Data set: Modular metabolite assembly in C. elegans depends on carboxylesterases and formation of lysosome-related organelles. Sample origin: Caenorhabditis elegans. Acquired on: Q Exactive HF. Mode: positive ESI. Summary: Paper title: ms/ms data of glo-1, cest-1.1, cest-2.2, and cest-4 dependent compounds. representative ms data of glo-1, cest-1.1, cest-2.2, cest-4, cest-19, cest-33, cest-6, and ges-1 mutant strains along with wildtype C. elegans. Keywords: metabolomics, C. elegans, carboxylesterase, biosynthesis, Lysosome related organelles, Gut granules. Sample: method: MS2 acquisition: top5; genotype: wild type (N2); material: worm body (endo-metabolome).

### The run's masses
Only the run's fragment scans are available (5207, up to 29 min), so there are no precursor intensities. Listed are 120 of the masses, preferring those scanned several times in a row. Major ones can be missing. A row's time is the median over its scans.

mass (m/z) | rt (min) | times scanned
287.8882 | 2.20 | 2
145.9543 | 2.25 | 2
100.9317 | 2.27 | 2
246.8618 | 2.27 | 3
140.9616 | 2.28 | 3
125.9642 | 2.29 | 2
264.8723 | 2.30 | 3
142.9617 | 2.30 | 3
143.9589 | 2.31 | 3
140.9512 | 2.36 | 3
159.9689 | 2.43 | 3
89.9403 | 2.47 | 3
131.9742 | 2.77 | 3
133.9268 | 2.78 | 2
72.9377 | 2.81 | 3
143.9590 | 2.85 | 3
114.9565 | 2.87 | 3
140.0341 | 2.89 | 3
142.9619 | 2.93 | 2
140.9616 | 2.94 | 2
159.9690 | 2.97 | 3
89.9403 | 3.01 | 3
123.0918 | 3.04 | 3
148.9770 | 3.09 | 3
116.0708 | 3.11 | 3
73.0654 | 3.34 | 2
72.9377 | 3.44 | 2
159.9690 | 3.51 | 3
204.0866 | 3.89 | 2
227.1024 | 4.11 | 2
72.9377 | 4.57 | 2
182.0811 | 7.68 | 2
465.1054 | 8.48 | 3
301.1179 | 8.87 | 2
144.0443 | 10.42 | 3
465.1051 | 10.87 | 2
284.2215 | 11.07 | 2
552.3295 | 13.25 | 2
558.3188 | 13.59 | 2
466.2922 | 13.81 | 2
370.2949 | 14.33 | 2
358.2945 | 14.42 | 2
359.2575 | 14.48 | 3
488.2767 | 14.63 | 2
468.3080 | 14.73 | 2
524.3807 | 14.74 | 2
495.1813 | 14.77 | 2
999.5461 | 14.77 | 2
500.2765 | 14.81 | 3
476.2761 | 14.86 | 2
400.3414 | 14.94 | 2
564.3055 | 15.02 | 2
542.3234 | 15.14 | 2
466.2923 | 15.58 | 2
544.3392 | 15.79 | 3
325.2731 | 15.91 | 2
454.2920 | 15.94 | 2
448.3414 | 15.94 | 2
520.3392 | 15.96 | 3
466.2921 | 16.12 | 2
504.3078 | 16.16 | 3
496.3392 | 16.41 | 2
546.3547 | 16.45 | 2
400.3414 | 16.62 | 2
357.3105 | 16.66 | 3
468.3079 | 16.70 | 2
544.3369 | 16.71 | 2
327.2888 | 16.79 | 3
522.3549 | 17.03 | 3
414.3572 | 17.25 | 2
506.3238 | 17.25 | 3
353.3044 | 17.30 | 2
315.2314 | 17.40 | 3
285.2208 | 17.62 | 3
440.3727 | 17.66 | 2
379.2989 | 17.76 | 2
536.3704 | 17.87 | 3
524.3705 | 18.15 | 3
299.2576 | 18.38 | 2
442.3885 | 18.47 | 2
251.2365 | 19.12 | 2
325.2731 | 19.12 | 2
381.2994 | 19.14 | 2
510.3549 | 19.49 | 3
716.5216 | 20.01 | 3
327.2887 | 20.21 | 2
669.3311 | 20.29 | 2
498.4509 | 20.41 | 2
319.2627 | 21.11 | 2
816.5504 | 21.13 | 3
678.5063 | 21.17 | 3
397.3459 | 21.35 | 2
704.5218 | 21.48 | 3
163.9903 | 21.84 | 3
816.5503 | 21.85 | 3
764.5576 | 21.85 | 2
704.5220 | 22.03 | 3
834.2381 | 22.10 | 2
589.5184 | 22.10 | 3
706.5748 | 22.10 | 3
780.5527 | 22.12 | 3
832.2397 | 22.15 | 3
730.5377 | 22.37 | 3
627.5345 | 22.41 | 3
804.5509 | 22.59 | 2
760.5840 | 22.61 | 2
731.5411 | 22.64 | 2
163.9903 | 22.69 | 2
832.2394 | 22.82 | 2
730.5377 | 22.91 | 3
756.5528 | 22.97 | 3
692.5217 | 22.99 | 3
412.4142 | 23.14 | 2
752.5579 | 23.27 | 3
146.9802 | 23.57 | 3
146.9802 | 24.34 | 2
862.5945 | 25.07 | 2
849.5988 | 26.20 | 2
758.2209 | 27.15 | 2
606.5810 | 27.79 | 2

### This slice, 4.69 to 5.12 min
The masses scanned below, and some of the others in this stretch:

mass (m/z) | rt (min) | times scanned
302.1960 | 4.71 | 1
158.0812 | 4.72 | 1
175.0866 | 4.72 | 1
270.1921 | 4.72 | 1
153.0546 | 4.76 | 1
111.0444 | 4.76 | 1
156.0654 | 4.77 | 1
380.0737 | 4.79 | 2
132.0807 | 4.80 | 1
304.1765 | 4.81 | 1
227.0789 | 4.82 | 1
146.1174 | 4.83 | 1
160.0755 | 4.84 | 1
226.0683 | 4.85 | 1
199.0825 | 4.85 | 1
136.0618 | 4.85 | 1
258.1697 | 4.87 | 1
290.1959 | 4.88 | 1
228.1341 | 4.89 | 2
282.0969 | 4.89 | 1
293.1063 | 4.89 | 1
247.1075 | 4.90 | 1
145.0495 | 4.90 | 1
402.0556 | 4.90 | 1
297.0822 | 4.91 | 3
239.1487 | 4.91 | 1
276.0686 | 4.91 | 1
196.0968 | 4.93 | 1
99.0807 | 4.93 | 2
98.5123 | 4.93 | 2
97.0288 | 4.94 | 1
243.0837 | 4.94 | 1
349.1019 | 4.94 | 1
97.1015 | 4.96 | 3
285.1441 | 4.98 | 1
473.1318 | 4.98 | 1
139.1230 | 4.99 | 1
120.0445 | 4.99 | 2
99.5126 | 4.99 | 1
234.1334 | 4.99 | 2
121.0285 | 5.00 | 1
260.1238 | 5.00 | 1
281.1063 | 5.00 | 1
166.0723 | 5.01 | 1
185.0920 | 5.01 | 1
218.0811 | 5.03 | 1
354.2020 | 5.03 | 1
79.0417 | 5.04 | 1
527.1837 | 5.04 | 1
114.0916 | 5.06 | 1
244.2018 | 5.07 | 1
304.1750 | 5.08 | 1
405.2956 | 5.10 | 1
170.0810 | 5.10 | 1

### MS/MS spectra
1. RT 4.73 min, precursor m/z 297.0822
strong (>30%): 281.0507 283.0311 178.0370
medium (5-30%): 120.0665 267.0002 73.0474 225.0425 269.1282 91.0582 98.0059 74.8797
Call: Reads as siloxane background ion. A better scan would help confirm this.

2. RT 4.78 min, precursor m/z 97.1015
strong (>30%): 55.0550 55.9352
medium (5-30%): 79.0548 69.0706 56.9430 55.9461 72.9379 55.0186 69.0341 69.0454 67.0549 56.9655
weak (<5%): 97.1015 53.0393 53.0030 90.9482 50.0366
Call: Losses from the precursor: C2H4 to 69.0706, C3H6 to 55.0550. By mass alone: 69.0706 C5H9+, 67.0549 C5H7+.

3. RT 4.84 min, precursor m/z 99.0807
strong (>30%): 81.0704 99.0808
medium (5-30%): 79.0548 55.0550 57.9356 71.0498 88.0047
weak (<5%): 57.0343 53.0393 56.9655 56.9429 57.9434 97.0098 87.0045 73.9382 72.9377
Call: Ion C6H11O+, likely [M+H]+ of C6H10O; structure open.
Peak formulas, by exact mass: 53.0393 = C4H5+ (C2H6O lost); 55.0550 = C4H7+ (C2H4O lost); 57.0343 = C3H5O+ (C3H6 lost); 71.0498 = C4H7O+ (C2H4 lost); 81.0704 = C6H9+ (H2O lost); 99.0808 = C6H11O+ precursor
Chance of each structure for C6H10O [M+H]+: Cyclohexanone, O=C1CCCCC1: 0.10; none of these: 0.90

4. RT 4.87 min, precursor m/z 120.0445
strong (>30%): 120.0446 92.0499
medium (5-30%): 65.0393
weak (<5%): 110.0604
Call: [M+H-H2O]+ of C7H7NO2; probably 2-Aminobenzoic acid, Nc1ccccc1C(=O)O or a near isomer.
Peak formulas, by exact mass: 65.0393 = C5H5+ (C2HNO lost); 92.0499 = C6H6N+ (CO lost); 120.0446 = C7H6NO+ precursor
Chance of each structure for C7H7NO2 [M+H-H2O]+: 2-Aminobenzoic acid, Nc1ccccc1C(=O)O: 0.47; none of these: 0.53

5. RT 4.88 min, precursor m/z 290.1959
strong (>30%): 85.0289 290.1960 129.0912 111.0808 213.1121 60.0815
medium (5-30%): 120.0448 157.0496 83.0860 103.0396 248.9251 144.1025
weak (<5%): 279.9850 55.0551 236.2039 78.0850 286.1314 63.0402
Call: acylcarnitine; CAR 7:0;O; C14H27NO5; [M+H]+. The places of the oxygens and of any double bond are not determined.
Peak formulas, by exact mass: 60.0815 = C3H10N+; 83.0860 = C6H11+; 85.0289 = C4H5O2+; 103.0396 = C4H7O3+ (C10H21NO2 lost); 111.0808 = C7H11O+ (C7H17NO4 lost); 120.0448 = C7H6NO+; 129.0912 = C7H13O2+ (C7H15NO3 lost); 144.1025 = C7H14NO2+ (C7H14O3 lost); 157.0496 = C7H9O4+; 213.1121 = C11H17O4+; 290.1960 = C14H28NO5+ precursor

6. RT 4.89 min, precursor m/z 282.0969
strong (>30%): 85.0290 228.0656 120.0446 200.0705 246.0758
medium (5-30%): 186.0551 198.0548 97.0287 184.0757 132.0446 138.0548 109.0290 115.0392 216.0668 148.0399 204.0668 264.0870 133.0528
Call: [M+H-H2O]+ of C13H17NO7; best candidate, uncertain: 2-[(3,4,5,6-tetrahydroxy-2-oxohexyl)amino]benzoic acid, O=C(O)c1ccccc1NCC(=O)C(O)C(O)C(O)CO.
Peak formulas, by exact mass: 85.0290 = C4H5O2+ (C9H11NO4 lost); 97.0287 = C5H5O2+ (C8H11NO4 lost); 109.0290 = C6H5O2+ (C7H11NO4 lost); 115.0392 = C5H7O3+ (C8H9NO3 lost); 120.0446 = C7H6NO+ (C6H10O5 lost); 132.0446 = C8H6NO+ (C5H10O5 lost); 138.0548 = C7H8NO2+ (C6H8O4 lost); 148.0399 = C8H6NO2+ (C5H10O4 lost); 184.0757 = C12H10NO+; 186.0551 = C11H8NO2+; 198.0548 = C12H8NO2+; 200.0705 = C12H10NO2+; 204.0668 = C11H10NO3+ (C2H6O3 lost); 216.0668 = C12H10NO3+; 228.0656 = C13H10NO3+ (3 H2O lost); 264.0870 = C13H14NO5+ (H2O lost)
Chance of each structure for C13H17NO7 [M+H-H2O]+: 2-[(3,4,5,6-tetrahydroxy-2-oxohexyl)amino]benzoic acid, O=C(O)c1ccccc1NCC(=O)C(O)C(O)C(O)CO: 0.67; O=C(O)c1ccccc1NC1OC(CO)C(O)C(O)C1O: 0.06; anthraniloyl-O-glucose, Nc1ccccc1C(=O)OC1OC(CO)C(O)C(O)C1O: 0.05; none of these: 0.22

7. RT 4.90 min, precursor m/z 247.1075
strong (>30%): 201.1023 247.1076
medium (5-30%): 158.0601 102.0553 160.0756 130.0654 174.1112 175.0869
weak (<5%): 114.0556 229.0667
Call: Ion C13H15N2O3+, likely [M+H]+ of C13H14N2O3; structure open.
Peak formulas, by exact mass: 102.0553 = C4H8NO2+ (C9H7NO lost); 130.0654 = C9H8N+ (C4H7NO3 lost); 158.0601 = C10H8NO+ (C3H7NO2 lost); 160.0756 = C10H10NO+ (C3H5NO2 lost); 175.0869 = C10H11N2O+ (C3H4O2 lost); 201.1023 = C12H13N2O+ (CH2O2 lost); 247.1076 = C13H15N2O3+ precursor

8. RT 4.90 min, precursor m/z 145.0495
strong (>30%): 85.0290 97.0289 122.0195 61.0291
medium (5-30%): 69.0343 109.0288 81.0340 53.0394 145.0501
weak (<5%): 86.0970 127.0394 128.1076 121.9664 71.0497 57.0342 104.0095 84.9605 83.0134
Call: The ion is C6H9O4+.
Peak formulas, by exact mass: 53.0394 = C4H5+ (C2H4O4 lost); 61.0291 = C2H5O2+ (C4H4O2 lost); 69.0343 = C4H5O+ (C2H4O3 lost); 81.0340 = C5H5O+ (CH2O2 + H2O lost); 85.0290 = C4H5O2+ (C2H4O2 lost); 97.0289 = C5H5O2+ (CH4O2 lost); 109.0288 = C6H5O2+ (2 H2O lost); 127.0394 = C6H7O3+ (H2O lost); 145.0501 = C6H9O4+ precursor

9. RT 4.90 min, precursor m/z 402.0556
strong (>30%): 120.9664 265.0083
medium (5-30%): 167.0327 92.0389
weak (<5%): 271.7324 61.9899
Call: Best ion formula, uncertain: C13H18NNaO10P+. Some main peaks are unassigned, so the spectrum may be mixed.

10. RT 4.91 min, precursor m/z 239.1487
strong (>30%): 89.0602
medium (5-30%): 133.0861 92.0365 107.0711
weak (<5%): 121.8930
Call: [M+H]+ of C10H22O6; best candidate, uncertain: pentaethylene glycol, OCCOCCOCCOCCOCCO.
Peak formulas, by exact mass: 89.0602 = C4H9O2+ (C6H14O4 lost); 107.0711 = C4H11O3+ (C6H12O3 lost); 133.0861 = C6H13O3+ (C4H10O3 lost)
Chance of each structure for C10H22O6 [M+H]+: pentaethylene glycol, OCCOCCOCCOCCOCCO: 0.58; 2-[2-[1-[2-(2-hydroxyethoxy)ethoxy]ethoxy]ethoxy]ethanol, CC(OCCOCCO)OCCOCCO: 0.04; 4-[2-[2-(2-hydroxyethoxy)ethoxy]ethoxy]butane-1,3-diol, OCCOCCOCCOCC(O)CCO: 0.03; none of these: 0.35

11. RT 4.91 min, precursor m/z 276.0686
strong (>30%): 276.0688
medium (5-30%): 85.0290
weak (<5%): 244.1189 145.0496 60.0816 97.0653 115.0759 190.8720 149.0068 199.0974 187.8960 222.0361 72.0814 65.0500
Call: By mass alone: 97.0653 C6H9O+, 85.0290 C4H5O2+, 72.0814 C4H10N+. Often a marker: 85.0290 (the acylcarnitine marker); isomers are possible. Tentative formulas, best first: C14H14NO3S+ 0.48.

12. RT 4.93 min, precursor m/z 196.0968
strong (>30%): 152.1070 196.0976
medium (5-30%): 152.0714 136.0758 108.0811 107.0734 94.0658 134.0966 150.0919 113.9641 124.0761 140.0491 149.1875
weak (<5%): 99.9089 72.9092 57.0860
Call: The ion is C10H14NO3+.
Peak formulas, by exact mass: 94.0658 = C6H8N+ (C4H6O3 lost); 108.0811 = C7H10N+ (C3H4O3 lost); 124.0761 = C7H10NO+ (C3H4O2 lost); 134.0966 = C9H12N+ (CH2O3 lost); 136.0758 = C8H10NO+ (C2H4O2 lost); 150.0919 = C9H12NO+ (CH2O2 lost); 152.0714 = C8H10NO2+ (C2H4O lost); 152.1070 = C9H14NO+ (CO2 lost); 196.0976 = C10H14NO3+ precursor

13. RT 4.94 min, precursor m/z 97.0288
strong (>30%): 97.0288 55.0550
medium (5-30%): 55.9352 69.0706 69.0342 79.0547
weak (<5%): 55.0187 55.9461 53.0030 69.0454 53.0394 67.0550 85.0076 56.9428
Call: Ion C5H5O2+, likely [M+H]+ of C5H4O2; structure open.

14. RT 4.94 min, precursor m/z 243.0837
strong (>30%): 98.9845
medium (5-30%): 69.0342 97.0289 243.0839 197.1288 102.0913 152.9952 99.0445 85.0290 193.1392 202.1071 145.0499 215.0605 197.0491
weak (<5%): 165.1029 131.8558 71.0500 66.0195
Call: By mass alone: 145.0499 C6H9O4+, 99.0445 C5H7O2+, 85.0290 C4H5O2+, 69.0342 C4H5O+.

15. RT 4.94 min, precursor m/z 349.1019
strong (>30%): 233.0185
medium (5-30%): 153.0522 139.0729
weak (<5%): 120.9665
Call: No annotation.

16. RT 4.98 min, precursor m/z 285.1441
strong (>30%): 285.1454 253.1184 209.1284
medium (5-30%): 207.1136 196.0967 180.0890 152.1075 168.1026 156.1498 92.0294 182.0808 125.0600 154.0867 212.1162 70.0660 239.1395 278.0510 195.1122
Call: Ion C13H21N2O5+, likely [M+H]+ of C13H20N2O5; structure open.
Peak formulas, by exact mass: 70.0660 = C4H8N+; 125.0600 = C7H9O2+ (C6H12N2O3 lost); 152.1075 = C9H14NO+ (C4H7NO4 lost); 154.0867 = C8H12NO2+ (C5H9NO3 lost); 168.1026 = C9H14NO2+ (C4H7NO3 lost); 180.0890 = C9H12N2O2+•; 182.0808 = C9H12NO3+ (C4H9NO2 lost); 196.0967 = C10H14NO3+ (C3H7NO2 lost); 207.1136 = C11H15N2O2+ (C2H6O3 lost); 209.1284 = C11H17N2O2+ (C2H4O3 lost); 212.1162 = C10H16N2O3+•; 239.1395 = C12H19N2O3+ (CH2O2 lost); 253.1184 = C12H17N2O4+ (CH4O lost); 285.1454 = C13H21N2O5+ precursor
Chance of each structure for C13H20N2O5 [M+H]+: Palythene, CC=CNC1=C(OC)C(=NCC(=O)O)CC(O)(CO)C1: 0.16; CCCc1nc(C(=O)OCC)c(C(C)(OC)C(=O)O)[nH]1 (in silico): 0.04; none of these: 0.80

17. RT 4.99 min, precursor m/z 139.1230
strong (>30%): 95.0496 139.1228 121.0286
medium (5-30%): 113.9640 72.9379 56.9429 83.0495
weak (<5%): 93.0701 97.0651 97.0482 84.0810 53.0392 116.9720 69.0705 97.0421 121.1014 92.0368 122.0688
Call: Best ion formula, uncertain: C8H15N2+. This spectrum alone may not be enough to confirm it.

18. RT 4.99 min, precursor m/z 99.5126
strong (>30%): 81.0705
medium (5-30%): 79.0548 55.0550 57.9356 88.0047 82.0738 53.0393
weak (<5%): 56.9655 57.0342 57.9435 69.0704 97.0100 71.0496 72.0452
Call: Not annotated.

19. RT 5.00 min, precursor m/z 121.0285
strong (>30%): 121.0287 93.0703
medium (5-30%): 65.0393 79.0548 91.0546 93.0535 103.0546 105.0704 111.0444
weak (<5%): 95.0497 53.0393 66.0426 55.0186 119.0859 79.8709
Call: The ion is C7H5O2+.

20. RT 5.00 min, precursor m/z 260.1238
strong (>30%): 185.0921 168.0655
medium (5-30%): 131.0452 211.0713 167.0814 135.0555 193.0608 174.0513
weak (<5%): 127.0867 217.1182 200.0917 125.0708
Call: Best ion formula, uncertain: C10H18N3O5+.
Peak formulas, by exact mass: 127.0867 = C6H11N2O+ (C4H7NO4 lost); 131.0452 = C4H7N2O3+ (C6H11NO2 lost); 135.0555 = C7H7N2O+; 167.0814 = C8H11N2O2+ (C2H7NO3 lost); 168.0655 = C8H10NO3+ (C2H8N2O2 lost); 174.0513 = C5H8N3O4+ (C5H10O lost); 185.0921 = C8H13N2O3+ (C2H5NO2 lost); 193.0608 = C9H9N2O3+; 211.0713 = C9H11N2O4+; 217.1182 = C9H17N2O4+ (HNCO lost)

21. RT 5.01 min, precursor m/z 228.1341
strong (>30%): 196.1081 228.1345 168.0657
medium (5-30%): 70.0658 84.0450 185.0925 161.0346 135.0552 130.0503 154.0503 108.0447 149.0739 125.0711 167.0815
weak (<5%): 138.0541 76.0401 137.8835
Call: Best ion formula, uncertain: C10H18N3O3+. A better scan would help confirm this.
Peak formulas, by exact mass: 70.0658 = C4H8N+ (C6H10N2O3 lost); 76.0401 = C2H6NO2+ (C8H12N2O lost); 84.0450 = C4H6NO+ (C6H12N2O2 lost); 108.0447 = C6H6NO+ (C4H12N2O2 lost); 125.0711 = C6H9N2O+ (C4H9NO2 lost); 130.0503 = C5H8NO3+ (C5H10N2 lost); 135.0552 = C7H7N2O+; 154.0503 = C7H8NO3+ (C3H10N2 lost); 167.0815 = C8H11N2O2+ (C2H7NO lost); 168.0657 = C8H10NO3+ (C2H8N2 lost); 185.0925 = C8H13N2O3+ (C2H5N lost); 196.1081 = C9H14N3O2+ (CH4O lost); 228.1345 = C10H18N3O3+ precursor

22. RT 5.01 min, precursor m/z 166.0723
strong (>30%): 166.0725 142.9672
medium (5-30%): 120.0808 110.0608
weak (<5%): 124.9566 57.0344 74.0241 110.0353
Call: Best ion formula, uncertain: C6H8N5O+. This spectrum alone may not be enough to confirm it.

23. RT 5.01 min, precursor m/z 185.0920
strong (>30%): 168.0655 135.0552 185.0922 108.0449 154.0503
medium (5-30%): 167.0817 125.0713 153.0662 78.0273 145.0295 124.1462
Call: The ion is C8H13N2O3+.
Peak formulas, by exact mass: 108.0449 = C6H6NO+ (C2H7NO2 lost); 125.0713 = C6H9N2O+ (C2H4O2 lost); 135.0552 = C7H7N2O+; 153.0662 = C7H9N2O2+ (CH4O lost); 154.0503 = C7H8NO3+ (CH5N lost); 167.0817 = C8H11N2O2+ (H2O lost); 168.0655 = C8H10NO3+ (NH3 lost); 185.0922 = C8H13N2O3+ precursor
Chance of each structure for C8H12N2O3 [M+H]+: methyl 5-(3-aminopropyl)-1,3-oxazole-4-carboxylate, COC(=O)c1ncoc1CCCN: 0.16; none of these: 0.84

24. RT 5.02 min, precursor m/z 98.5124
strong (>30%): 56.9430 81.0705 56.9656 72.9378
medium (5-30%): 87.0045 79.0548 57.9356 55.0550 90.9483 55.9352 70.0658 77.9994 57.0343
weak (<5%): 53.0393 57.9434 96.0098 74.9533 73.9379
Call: Not annotated.

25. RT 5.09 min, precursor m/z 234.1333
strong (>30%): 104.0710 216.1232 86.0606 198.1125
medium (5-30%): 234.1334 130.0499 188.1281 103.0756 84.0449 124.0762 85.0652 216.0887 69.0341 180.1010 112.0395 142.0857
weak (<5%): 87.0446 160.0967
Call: Level 3: C10H19NO5 | [M+H]+ | Hopantenic acid or isomer | CC(C)(CO)C(O)C(=O)NCCCC(=O)O.
Peak formulas, by exact mass: 69.0341 = C4H5O+ (C6H15NO4 lost); 84.0449 = C4H6NO+ (C6H14O4 lost); 85.0652 = C5H9O+ (C5H11NO4 lost); 86.0606 = C4H8NO+ (C6H12O4 lost); 87.0446 = C4H7O2+ (C6H13NO3 lost); 103.0756 = C5H11O2+ (C5H9NO3 lost); 104.0710 = C4H10NO2+ (C6H10O3 lost); 112.0395 = C5H6NO2+; 130.0499 = C5H8NO3+ (C5H12O2 lost); 198.1125 = C10H16NO3+ (2 H2O lost); 216.1232 = C10H18NO4+ (H2O lost); 234.1334 = C10H20NO5+ precursor

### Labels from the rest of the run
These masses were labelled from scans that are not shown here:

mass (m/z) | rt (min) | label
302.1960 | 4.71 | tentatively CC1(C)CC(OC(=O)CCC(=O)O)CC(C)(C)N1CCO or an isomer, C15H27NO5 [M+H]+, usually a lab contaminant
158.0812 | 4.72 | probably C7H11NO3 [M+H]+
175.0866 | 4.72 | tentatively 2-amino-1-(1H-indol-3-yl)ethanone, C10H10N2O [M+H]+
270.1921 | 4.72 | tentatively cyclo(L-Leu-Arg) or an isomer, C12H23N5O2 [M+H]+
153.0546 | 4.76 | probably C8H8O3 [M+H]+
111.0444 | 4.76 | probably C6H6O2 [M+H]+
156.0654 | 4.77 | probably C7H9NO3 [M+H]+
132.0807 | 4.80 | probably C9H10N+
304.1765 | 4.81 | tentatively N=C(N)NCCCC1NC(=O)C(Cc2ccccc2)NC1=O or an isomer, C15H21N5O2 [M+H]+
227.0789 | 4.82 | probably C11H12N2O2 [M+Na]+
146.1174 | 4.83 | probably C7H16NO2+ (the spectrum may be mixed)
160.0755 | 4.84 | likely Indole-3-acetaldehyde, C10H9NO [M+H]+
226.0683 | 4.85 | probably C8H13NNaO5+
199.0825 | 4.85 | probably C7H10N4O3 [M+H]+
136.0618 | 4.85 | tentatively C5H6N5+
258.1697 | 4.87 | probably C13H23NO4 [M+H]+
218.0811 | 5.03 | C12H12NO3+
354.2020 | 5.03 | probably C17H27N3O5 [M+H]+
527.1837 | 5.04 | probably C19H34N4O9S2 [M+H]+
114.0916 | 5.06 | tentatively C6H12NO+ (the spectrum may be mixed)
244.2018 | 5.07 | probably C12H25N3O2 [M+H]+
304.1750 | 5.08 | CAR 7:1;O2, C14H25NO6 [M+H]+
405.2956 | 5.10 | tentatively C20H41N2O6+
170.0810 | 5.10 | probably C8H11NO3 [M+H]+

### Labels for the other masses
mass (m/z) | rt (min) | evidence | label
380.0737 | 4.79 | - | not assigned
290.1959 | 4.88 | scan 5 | CAR 7:0;O, C14H27NO5 [M+H]+
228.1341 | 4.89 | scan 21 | tentatively C10H18N3O3+
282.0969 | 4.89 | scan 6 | tentatively 2-[(3,4,5,6-tetrahydroxy-2-oxohexyl)amino]benzoic acid, C13H17NO7 [M+H-H2O]+
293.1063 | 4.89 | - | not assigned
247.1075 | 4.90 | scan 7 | probably C13H14N2O3 [M+H]+
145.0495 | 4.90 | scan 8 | C6H9O4+
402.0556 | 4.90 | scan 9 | tentatively C13H18NNaO10P+ (the spectrum may be mixed)
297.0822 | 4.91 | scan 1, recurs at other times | probably a siloxane background ion (perhaps background, or a peak's tail)
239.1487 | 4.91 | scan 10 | tentatively pentaethylene glycol, C10H22O6 [M+H]+, usually a lab contaminant
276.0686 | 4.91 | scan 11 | not assigned
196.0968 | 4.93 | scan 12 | C10H14NO3+
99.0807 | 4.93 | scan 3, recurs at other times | probably C6H10O [M+H]+ (perhaps background, or a peak's tail)
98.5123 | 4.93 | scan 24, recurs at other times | not assigned (perhaps background, or a peak's tail)
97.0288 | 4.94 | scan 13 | probably C5H4O2 [M+H]+
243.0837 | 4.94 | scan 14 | not assigned
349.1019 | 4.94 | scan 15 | not assigned
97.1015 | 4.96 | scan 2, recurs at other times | not assigned (perhaps background, or a peak's tail)
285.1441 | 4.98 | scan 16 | probably C13H20N2O5 [M+H]+
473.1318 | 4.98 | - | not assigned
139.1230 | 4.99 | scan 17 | tentatively C8H15N2+
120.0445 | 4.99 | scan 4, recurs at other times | likely 2-Aminobenzoic acid or an isomer, C7H7NO2 [M+H-H2O]+ (perhaps background, or a peak's tail)
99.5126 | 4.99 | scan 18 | not assigned
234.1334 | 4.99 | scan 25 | tentatively Hopantenic acid or an isomer, C10H19NO5 [M+H]+
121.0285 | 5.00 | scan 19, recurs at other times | probably C7H5O2+ (perhaps background, or a peak's tail)
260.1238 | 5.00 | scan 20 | tentatively C10H18N3O5+
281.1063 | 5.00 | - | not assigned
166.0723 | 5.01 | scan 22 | tentatively C6H8N5O+
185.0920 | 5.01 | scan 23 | C8H13N2O3+
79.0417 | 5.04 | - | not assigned